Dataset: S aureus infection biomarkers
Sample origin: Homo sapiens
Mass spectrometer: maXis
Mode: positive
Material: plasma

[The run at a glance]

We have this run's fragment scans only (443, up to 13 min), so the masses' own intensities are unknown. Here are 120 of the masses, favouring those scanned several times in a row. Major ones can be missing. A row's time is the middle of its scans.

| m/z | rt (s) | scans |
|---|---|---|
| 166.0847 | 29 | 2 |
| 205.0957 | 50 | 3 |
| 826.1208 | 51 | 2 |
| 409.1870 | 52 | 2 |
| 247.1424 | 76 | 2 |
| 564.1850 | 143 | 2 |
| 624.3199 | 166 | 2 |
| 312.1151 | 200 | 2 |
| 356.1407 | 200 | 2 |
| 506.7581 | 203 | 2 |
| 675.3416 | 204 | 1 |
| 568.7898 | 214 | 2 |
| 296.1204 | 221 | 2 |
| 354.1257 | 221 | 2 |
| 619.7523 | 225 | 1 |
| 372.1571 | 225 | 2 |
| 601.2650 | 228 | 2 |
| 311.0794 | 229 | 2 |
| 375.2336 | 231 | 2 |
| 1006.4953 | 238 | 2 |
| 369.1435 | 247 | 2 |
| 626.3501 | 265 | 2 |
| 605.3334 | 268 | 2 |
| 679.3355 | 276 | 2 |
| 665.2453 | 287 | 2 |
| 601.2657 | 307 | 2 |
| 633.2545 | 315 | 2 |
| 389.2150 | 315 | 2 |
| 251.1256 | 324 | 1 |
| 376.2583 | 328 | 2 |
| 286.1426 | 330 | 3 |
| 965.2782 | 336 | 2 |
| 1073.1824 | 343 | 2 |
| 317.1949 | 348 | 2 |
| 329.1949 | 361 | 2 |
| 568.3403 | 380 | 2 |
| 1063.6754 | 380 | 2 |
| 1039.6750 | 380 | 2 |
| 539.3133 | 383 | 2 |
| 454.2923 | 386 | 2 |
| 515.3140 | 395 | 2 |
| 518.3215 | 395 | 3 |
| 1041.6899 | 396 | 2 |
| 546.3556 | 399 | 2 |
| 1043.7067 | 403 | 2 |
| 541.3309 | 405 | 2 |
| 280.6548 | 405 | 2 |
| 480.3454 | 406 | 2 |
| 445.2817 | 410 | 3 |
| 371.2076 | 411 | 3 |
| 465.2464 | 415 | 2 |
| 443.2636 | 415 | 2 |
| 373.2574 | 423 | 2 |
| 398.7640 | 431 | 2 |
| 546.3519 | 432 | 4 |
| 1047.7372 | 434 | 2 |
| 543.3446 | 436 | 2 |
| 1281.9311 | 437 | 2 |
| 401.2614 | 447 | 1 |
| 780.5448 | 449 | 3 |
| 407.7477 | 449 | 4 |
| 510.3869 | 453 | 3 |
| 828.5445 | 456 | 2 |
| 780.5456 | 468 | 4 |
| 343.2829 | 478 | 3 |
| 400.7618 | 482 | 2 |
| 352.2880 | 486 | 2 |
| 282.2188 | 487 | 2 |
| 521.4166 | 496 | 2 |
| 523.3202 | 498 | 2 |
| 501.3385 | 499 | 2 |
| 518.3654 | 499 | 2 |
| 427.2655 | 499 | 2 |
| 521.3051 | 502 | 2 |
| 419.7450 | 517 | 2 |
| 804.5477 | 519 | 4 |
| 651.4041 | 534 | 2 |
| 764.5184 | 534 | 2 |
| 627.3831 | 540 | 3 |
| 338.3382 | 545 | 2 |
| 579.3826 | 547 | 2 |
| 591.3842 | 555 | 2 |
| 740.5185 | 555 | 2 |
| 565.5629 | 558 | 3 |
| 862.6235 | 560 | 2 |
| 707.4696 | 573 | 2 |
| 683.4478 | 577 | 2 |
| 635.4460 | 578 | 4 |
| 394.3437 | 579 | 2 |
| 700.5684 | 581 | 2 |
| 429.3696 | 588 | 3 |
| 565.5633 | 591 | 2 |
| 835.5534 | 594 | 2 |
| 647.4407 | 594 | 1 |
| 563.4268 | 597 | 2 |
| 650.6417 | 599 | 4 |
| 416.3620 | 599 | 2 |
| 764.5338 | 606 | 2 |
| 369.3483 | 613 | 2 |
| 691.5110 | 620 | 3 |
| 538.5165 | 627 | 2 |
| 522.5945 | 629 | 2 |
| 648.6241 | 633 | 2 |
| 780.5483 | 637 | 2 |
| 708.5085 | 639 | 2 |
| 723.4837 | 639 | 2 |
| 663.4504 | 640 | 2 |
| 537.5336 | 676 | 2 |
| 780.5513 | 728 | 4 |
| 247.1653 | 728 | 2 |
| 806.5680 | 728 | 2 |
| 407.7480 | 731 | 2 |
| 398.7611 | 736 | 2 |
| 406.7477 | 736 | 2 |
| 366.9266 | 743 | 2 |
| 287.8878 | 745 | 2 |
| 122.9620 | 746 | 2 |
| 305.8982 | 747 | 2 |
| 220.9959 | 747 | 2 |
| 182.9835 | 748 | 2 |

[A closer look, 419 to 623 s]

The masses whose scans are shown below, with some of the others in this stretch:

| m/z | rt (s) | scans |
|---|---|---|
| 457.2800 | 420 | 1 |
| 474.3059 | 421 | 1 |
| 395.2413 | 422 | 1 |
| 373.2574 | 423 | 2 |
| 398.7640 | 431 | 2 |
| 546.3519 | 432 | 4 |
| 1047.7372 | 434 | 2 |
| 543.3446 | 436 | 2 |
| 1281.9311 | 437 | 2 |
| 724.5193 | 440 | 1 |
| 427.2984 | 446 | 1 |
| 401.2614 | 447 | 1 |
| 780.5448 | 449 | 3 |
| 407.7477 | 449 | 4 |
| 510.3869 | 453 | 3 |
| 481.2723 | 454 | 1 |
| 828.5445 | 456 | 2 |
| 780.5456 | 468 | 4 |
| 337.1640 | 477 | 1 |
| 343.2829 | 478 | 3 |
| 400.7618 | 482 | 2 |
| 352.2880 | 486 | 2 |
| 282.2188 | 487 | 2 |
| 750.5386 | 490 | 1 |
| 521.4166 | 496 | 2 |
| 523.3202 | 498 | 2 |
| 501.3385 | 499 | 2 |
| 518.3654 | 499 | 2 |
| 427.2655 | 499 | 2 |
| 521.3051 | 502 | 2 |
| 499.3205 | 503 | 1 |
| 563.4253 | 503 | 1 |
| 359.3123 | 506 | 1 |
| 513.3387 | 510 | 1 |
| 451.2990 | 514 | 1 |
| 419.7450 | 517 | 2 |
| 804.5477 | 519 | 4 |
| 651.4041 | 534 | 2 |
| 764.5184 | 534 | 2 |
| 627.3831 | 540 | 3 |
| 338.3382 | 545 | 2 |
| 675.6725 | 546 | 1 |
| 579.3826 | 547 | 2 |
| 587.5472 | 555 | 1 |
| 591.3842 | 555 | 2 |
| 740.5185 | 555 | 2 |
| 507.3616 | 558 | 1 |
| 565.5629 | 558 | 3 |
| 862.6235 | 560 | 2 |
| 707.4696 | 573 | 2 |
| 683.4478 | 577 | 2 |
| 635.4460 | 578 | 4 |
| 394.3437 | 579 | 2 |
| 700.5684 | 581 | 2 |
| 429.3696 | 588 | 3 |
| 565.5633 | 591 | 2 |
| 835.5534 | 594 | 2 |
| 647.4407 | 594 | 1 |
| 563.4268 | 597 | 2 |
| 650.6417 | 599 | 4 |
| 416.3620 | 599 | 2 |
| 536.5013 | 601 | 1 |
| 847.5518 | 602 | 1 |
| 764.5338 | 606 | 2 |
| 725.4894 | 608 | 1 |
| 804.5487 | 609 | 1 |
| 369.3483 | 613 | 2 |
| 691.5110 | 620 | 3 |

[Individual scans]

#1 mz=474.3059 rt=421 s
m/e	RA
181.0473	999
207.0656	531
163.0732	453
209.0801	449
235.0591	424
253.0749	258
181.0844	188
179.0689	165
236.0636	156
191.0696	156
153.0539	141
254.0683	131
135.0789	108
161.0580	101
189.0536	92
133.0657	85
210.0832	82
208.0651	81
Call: Ion formula C24H44NO8+; adduct and structure open. A better scan would help confirm this. Estimated probability 0.91.
Fragment ions:
135.0789 C9H11O+
153.0539 C8H9O3+
161.0580 C10H9O2+
163.0732 C10H11O2+
179.0689 C10H11O3+
181.0473 C9H9O4+
181.0844 C10H13O3+
189.0536 C11H9O3+
191.0696 C11H11O3+
209.0801 C11H13O4+
235.0591 C12H11O5+

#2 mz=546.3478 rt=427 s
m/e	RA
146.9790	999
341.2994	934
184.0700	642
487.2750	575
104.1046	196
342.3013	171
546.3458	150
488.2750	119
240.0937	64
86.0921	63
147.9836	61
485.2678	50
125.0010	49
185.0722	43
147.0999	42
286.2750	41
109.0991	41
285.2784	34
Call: Likely the lipid LPC 18:0 (C26H54NO7P, [M+Na]+). Estimated probability 0.77.
Fragment ions:
104.1046 C5H14NO+
147.0999 C7H15O3+
341.2994 C21H41O3+
487.2750 C23H45NaO7P+ loss of C3H9N
488.2750 C22H44NNaO7P+ loss of C4H10

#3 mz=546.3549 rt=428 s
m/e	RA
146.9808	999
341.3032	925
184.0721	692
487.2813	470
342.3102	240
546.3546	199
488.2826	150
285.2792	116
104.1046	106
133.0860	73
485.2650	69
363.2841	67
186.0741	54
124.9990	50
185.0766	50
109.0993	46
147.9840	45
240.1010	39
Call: Likely the lipid LPC 18:0 (C26H54NO7P, [M+Na]+). Estimated probability 0.77.
Fragment ions:
104.1046 C5H14NO+
146.9808 C2H5NaO4P+
285.2792 C18H37O2+
341.3032 C21H41O3+
487.2813 C23H45NaO7P+ loss of C3H9N
546.3546 C26H54NNaO7P+ precursor

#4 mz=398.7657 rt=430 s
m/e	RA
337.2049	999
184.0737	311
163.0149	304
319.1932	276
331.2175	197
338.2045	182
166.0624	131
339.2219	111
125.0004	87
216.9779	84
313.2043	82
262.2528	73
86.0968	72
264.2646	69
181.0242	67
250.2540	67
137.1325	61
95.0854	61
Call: Low-mass fragments fit 137.1325 C10H17+, 95.0854 C7H11+, 86.0968 C5H12N+.

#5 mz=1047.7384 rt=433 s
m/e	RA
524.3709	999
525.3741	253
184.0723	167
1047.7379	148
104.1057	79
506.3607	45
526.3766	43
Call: Comes out with scan 2, and together they fit one molecule, C26H54NO7P, as [M+Na]+ there and [2M+H]+ here. That would make the ion C52H109N2O14P2+.

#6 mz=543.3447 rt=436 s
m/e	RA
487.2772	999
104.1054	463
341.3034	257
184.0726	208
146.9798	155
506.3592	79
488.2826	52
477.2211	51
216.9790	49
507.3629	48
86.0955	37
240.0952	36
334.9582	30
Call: Losses from the precursor: C4H8 to 487.2772. Low-mass fragments fit 104.1054 C5H14NO+. Often a marker: 104.1054 (choline); isomers are possible.

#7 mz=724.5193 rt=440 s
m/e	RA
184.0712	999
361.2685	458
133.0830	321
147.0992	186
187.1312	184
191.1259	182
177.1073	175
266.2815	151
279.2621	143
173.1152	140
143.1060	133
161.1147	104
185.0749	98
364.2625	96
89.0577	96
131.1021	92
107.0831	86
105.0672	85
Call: Ion C41H75NO7P+, likely [M+H]+ of C41H74NO7P; structure open. A better scan would help confirm this. Estimated probability 0.70.
Fragment ions:
105.0672 C8H9+
107.0831 C8H11+
143.1060 C8H15O2+
147.0992 C7H15O3+
161.1147 C8H17O3+
173.1152 C9H17O3+
187.1312 C10H19O3+
191.1259 C9H19O4+
266.2815 C18H36N+
361.2685 C23H37O3+

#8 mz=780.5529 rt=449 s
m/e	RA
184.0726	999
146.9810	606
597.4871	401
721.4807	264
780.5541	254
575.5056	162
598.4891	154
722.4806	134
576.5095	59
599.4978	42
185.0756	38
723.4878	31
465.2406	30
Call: A weak lead: PC 36:5, C44H78NO8P, [M+H]+. Estimated probability 0.58.
Fragment ions:
599.4978 C39H67O4+ loss of C5H12NO4P
721.4807 C41H70O8P+ loss of C3H9N
780.5541 C44H79NO8P+ precursor

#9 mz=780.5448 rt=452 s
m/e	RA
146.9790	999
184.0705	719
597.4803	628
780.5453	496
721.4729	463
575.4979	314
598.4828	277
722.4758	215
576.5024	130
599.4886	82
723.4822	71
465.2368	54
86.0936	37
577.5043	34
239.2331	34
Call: Ion formula C42H80NNaO8P+; adduct and structure open. Estimated probability 0.98.
Fragment ions:
721.4729 C39H71NaO8P+ loss of C3H9N
723.4822 C39H73NaO8P+ loss of C3H7N
780.5453 C42H80NNaO8P+ precursor

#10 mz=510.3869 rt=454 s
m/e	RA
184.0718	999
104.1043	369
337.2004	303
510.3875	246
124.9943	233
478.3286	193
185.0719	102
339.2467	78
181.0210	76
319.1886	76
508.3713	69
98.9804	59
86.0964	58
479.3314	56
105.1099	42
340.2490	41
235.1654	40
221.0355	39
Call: Ion C26H57NO6P+, likely [M+H]+ of C26H56NO6P; structure open. Estimated probability 0.97. Class: Glycerophospholipids.
Fragment ions:
86.0964 C5H12N+
104.1043 C5H14NO+
510.3875 C26H57NO6P+ precursor

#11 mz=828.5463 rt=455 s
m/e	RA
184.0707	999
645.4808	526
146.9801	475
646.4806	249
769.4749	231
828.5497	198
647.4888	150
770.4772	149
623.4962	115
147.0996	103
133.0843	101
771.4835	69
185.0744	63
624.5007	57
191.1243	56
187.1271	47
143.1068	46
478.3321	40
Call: Best ion formula, uncertain: C46H80NNaO8P+. Estimated probability 0.89. Class: Glycerophospholipids.
Fragment ions:
143.1068 C8H15O2+
146.9801 C2H5NaO4P+
147.0996 C7H15O3+
191.1243 C9H19O4+
769.4749 C43H71NaO8P+ loss of C3H9N
828.5497 C46H80NNaO8P+ precursor

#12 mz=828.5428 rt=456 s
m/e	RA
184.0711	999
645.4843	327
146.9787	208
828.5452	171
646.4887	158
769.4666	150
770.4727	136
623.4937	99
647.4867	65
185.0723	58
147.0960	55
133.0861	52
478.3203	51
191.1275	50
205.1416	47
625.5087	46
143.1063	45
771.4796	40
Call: Best ion formula, uncertain: C46H80NNaO8P+. Estimated probability 0.89.
Fragment ions:
143.1063 C8H15O2+
191.1275 C9H19O4+
205.1416 C10H21O4+
769.4666 C43H71NaO8P+ loss of C3H9N
770.4727 C42H70NNaO8P+ loss of C4H10
828.5452 C46H80NNaO8P+ precursor

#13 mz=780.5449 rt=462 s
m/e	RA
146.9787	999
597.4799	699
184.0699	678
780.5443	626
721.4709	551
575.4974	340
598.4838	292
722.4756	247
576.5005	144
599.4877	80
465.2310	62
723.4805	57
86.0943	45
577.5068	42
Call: Ion formula C42H80NNaO8P+; adduct and structure open. Estimated probability 0.97.
Fragment ions:
86.0943 C5H12N+
465.2310 C23H39NaO6P+
721.4709 C39H71NaO8P+ loss of C3H9N
780.5443 C42H80NNaO8P+ precursor

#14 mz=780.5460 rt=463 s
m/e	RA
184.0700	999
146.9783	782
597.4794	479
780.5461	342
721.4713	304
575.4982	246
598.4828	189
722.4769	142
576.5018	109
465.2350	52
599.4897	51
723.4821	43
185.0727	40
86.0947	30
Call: Best ion formula, uncertain: C42H80NNaO8P+. Estimated probability 0.62.
Fragment ions:
465.2350 C23H39NaO6P+
721.4713 C39H71NaO8P+ loss of C3H9N
780.5461 C42H80NNaO8P+ precursor

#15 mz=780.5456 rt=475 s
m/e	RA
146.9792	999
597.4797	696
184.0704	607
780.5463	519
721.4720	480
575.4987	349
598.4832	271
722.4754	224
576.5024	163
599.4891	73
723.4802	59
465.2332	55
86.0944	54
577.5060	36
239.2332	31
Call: Ion formula C42H80NNaO8P+; adduct and structure open. Estimated probability 0.97.
Fragment ions:
86.0944 C5H12N+
465.2332 C23H39NaO6P+
721.4720 C39H71NaO8P+ loss of C3H9N
780.5463 C42H80NNaO8P+ precursor

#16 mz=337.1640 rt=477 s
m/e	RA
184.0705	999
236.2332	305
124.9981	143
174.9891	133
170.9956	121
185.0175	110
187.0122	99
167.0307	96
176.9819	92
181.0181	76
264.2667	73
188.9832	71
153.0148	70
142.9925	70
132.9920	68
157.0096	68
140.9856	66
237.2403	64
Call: Reads as metal adduct ion. A better scan would help confirm this. Estimated probability 0.57.

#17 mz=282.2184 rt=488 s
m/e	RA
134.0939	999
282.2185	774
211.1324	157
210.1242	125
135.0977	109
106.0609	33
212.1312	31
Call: [M+H]+ of C20H27N; best candidate, uncertain: N-phenyl-4-(2,4,4-trimethylpentan-2-yl)aniline, CC(C)(C)CC(C)(C)c1ccc(Nc2ccccc2)cc1. Estimated probability 0.58.
Possible structures for C20H27N [M+H]+ (probability):
N-phenyl-4-(2,4,4-trimethylpentan-2-yl)aniline, CC(C)(C)CC(C)(C)c1ccc(Nc2ccccc2)cc1: 58%
DBDPA, CC(C)(C)c1ccc(Nc2ccc(C(C)(C)C)cc2)cc1: 10%
4-(2-methylheptan-2-yl)-N-phenylaniline, CCCCCC(C)(C)c1ccc(Nc2ccccc2)cc1: 6%
other: 26%
Fragment ions:
134.0939 C9H12N+ loss of C11H16
210.1242 C15H16N+ loss of C5H12
282.2185 C20H28N+ precursor

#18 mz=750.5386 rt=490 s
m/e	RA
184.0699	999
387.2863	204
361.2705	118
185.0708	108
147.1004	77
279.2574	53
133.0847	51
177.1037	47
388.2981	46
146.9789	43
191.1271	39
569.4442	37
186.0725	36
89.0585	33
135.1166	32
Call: Ion formula C43H77NO7P+; adduct and structure open. A better scan would help confirm this. Estimated probability 0.94.
Fragment ions:
147.1004 C7H15O3+
361.2705 C23H37O3+
387.2863 C25H39O3+

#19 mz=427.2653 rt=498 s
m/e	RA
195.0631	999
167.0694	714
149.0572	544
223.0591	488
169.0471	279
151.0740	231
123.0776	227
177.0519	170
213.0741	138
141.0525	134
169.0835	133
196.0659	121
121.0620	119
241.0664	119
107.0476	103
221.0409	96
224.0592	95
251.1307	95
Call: Best ion formula, uncertain: C23H39O7+. Estimated probability 0.69.
Fragment ions:
107.0476 C7H7O+
121.0620 C8H9O+
141.0525 C7H9O3+
149.0572 C9H9O2+
151.0740 C9H11O2+
167.0694 C9H11O3+
169.0471 C8H9O4+
169.0835 C9H13O3+
177.0519 C10H9O3+
195.0631 C10H11O4+
213.0741 C10H13O5+
221.0409 C11H9O5+
223.0591 C11H11O5+
241.0664 C11H13O6+ loss of C12H26O

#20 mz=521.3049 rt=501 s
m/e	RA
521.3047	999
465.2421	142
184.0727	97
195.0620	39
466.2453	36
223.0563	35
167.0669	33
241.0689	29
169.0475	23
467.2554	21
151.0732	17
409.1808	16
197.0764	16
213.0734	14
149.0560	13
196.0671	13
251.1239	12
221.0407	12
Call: Losses from the precursor: C4H8 to 465.2421. Formula candidates: C27H46NaO8+, score 0.10.

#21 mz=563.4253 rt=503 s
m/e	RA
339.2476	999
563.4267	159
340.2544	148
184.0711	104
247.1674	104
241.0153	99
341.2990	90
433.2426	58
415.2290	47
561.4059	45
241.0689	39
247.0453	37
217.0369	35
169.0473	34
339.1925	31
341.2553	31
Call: Ion C32H60NaO6+, likely [M+Na]+ of C32H60O6; structure open. A better scan would help confirm this. Estimated probability 0.72.
Fragment ions:
341.2990 C21H41O3+
563.4267 C32H60NaO6+ precursor

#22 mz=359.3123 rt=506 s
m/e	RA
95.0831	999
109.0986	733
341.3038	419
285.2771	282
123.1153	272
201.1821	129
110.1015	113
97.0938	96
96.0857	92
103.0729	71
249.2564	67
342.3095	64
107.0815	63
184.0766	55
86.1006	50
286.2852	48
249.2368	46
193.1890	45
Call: Likely the lipid MG 18:0 (C21H42O4, [M+H]+). Estimated probability 0.71.
Fragment ions:
95.0831 C7H11+
103.0729 C5H11O2+
109.0986 C8H13+
123.1153 C9H15+
201.1821 C12H25O2+ loss of C9H18O2
249.2564 C18H33+
285.2771 C18H37O2+ loss of C3H6O2
341.3038 C21H41O3+ loss of H2O

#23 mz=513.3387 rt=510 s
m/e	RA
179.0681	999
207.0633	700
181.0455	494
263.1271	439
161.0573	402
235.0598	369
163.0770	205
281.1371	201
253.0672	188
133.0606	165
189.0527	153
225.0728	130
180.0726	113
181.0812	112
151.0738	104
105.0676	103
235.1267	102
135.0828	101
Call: Ion C28H49O8+, likely [M+H]+ of C28H48O8; structure open. Estimated probability 0.81.
Fragment ions:
105.0676 C8H9+
151.0738 C9H11O2+
161.0573 C10H9O2+
179.0681 C10H11O3+
189.0527 C11H9O3+
207.0633 C11H11O4+
225.0728 C11H13O5+
235.0598 C12H11O5+
253.0672 C12H13O6+
263.1271 C15H19O4+
281.1371 C15H21O5+

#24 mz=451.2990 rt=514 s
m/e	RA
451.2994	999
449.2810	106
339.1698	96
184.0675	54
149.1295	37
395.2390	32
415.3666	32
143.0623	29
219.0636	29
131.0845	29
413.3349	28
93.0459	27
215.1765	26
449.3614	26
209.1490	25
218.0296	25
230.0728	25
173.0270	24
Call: Best ion formula, uncertain: C24H44NaO6+. A better scan would help confirm this.

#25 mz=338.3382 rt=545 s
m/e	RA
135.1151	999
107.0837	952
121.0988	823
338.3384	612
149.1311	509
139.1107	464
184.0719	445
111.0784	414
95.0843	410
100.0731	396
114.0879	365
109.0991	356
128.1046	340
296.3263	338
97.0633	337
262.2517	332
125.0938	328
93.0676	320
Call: Losses from the precursor: C2H2O to 296.3263. Formula candidates: C22H44NO+, score 0.66. Top candidate: [M+H]+ of C22H43NO. If C22H44NO+: fragment formulas: 296.3263 C20H42N+, 149.1311 C11H17+, 139.1107 C9H15O+, 135.1151 C10H15+, 128.1046 C7H14NO+, 125.0938 C8H13O+, 121.0988 C9H13+, 111.0784 C7H11O+, 109.0991 C8H13+, 107.0837 C8H11+, 100.0731 C5H10NO+, 97.0633 C6H9O+, 95.0843 C7H11+, 93.0676 C7H9+.

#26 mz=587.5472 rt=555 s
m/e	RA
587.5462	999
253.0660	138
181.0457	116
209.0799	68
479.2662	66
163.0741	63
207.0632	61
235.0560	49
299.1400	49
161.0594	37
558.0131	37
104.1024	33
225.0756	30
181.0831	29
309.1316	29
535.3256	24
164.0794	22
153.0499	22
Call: Ion formula C36H72N2NaO2+; adduct and structure open. Another ion of the same compound would help confirm this.

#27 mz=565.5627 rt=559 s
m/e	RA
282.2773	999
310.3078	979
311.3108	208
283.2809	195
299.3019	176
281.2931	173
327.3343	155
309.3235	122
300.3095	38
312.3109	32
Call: [M+H]+ of C36H72N2O2; probably N-[2-(hexadecanoylamino)ethyl]octadecanamide, CCCCCCCCCCCCCCCCCC(=O)NCCNC(=O)CCCCCCCCCCCCCCC or a near isomer. Estimated probability 0.73.
Fragment ions:
281.2931 C18H37N2+
282.2773 C18H36NO+
299.3019 C18H39N2O+
309.3235 C20H41N2+
310.3078 C20H40NO+
327.3343 C20H43N2O+

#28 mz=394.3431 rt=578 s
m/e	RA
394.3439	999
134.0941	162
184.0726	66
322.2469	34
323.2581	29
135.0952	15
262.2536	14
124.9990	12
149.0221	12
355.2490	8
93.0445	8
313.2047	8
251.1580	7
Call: Formula candidates: C23H44N3O2+, score 0.13.

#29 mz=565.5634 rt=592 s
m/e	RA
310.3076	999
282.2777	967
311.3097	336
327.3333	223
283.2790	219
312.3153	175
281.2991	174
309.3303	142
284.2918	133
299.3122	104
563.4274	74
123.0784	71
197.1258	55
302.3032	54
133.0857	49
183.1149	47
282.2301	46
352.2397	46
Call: [M+H]+ of C36H72N2O2; probably N-[2-(hexadecanoylamino)ethyl]octadecanamide, CCCCCCCCCCCCCCCCCC(=O)NCCNC(=O)CCCCCCCCCCCCCCC or a near isomer. Estimated probability 0.71.
Fragment ions:
123.0784 C8H11O+
282.2777 C18H36NO+
284.2918 C18H38NO+
302.3032 C18H40NO2+
310.3076 C20H40NO+
327.3333 C20H43N2O+

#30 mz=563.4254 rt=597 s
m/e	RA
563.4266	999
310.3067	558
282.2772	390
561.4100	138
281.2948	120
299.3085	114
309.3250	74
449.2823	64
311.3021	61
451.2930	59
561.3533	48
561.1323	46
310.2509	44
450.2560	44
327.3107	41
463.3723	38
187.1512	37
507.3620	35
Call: Formula candidates: C29H59N2O8+, score 0.10.

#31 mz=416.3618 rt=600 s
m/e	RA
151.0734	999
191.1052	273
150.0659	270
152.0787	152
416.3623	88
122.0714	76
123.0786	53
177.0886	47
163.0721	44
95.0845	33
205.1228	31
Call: Formula candidates: C26H46N3O+, score 0.55. Top candidate: [M+H]+ of C26H45N3O. If C26H46N3O+: peaks explained: 150.0659 C7H8N3O+, 123.0786 C8H11O+, 122.0714 C6H8N3+.

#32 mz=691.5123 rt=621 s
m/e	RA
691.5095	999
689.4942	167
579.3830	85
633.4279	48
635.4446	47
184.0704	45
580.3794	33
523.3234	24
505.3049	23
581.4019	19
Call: Losses from the precursor: C4H8 to 635.4446. Formula candidates: C39H72NaO8+, score 0.16.

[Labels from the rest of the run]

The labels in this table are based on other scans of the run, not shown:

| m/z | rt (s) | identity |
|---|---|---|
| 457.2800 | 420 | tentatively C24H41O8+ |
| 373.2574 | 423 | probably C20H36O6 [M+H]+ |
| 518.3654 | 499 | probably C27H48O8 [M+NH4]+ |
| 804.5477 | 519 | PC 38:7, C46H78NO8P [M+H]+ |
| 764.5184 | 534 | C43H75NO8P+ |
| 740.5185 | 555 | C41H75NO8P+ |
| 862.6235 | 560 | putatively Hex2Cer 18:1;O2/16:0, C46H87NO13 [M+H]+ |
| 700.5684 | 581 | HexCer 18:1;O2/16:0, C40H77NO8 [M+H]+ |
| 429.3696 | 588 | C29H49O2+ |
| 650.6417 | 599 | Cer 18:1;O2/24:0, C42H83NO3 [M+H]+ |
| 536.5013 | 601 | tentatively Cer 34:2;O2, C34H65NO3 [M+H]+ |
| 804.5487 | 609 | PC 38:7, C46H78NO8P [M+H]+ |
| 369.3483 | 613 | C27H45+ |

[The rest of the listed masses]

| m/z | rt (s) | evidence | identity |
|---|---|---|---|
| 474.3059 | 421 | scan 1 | probably C24H44NO8+ |
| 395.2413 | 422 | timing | probably [M+Na]+ of the molecule that gives 373.2574 (C20H36O6) |
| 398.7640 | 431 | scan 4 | unassigned |
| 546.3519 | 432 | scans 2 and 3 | likely LPC 18:0, C26H54NO7P [M+Na]+ |
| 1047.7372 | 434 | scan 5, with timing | probably [2M+H]+ of the molecule that gives 546.3519 (likely LPC 18:0) |
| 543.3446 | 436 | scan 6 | unassigned |
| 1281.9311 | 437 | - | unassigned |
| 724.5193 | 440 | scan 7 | probably C41H74NO7P [M+H]+ |
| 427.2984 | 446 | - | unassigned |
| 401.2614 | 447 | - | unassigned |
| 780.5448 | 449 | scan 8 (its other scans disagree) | tentatively PC 36:5, C44H78NO8P [M+H]+ |
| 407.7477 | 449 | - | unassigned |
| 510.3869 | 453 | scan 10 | probably C26H56NO6P [M+H]+ |
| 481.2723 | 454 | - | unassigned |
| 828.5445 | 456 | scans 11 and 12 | tentatively C46H80NNaO8P+ |
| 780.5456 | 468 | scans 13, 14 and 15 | C42H80NNaO8P+ |
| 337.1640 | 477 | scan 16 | probably a metal adduct ion |
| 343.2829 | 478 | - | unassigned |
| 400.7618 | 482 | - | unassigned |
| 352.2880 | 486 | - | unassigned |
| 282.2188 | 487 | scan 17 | tentatively N-phenyl-4-(2,4,4-trimethylpentan-2-yl)aniline, C20H27N [M+H]+, usually a lab contaminant |
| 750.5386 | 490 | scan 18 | probably C43H77NO7P+ |
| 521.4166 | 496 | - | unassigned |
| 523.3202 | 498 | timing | probably [M+Na]+ of the molecule that gives 518.3654 (C27H48O8) |
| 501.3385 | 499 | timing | probably [M+H]+ of the molecule that gives 518.3654 (C27H48O8) |
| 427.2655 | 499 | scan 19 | tentatively C23H39O7+ |
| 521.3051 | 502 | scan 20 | unassigned |
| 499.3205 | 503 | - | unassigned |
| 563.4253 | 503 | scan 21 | probably C32H60O6 [M+Na]+ |
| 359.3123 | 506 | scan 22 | likely MG 18:0, C21H42O4 [M+H]+ |
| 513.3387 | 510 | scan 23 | probably C28H48O8 [M+H]+ |
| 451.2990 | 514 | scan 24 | tentatively C24H44NaO6+ |
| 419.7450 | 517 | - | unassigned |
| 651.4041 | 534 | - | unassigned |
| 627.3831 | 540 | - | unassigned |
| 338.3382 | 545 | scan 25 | unassigned |
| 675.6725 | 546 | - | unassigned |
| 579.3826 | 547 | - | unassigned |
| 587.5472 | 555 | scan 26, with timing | probably [M+Na]+ of the molecule that gives 565.5629 (likely N-[2-(hexadecanoylamino)ethyl]octadecanamide or an isomer), usually a lab contaminant |
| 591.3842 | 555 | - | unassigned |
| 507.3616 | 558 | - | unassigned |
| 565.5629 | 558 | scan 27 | likely N-[2-(hexadecanoylamino)ethyl]octadecanamide or an isomer, C36H72N2O2 [M+H]+, usually a lab contaminant |
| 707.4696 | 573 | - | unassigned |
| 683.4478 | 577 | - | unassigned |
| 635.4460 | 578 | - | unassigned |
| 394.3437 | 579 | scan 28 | unassigned |
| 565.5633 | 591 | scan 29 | likely N-[2-(hexadecanoylamino)ethyl]octadecanamide or an isomer, C36H72N2O2 [M+H]+, usually a lab contaminant |
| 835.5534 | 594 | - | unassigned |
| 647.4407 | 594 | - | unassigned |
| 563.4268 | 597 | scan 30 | unassigned |
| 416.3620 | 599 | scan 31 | unassigned |
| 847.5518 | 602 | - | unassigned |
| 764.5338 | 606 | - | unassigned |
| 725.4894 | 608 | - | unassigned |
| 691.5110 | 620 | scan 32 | unassigned |

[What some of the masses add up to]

- At 423 s, 2 masses probably come from one molecule, C20H36O6: 373.2574 [M+H]+ and 395.2413 [M+Na]+.
- At 432 s, 2 masses probably come from one molecule, likely LPC 18:0 (C26H54NO7P): 546.3519 [M+Na]+ and 1047.7372 [2M+H]+.
- At 499 s, 3 masses probably come from one molecule, C27H48O8: 518.3654 [M+NH4]+, 501.3385 [M+H]+ and 523.3202 [M+Na]+.
- At 558 s, 2 masses probably come from one molecule, likely N-[2-(hexadecanoylamino)ethyl]octadecanamide or an isomer (C36H72N2O2), usually a lab contaminant: 565.5629 [M+H]+ and 587.5472 [M+Na]+.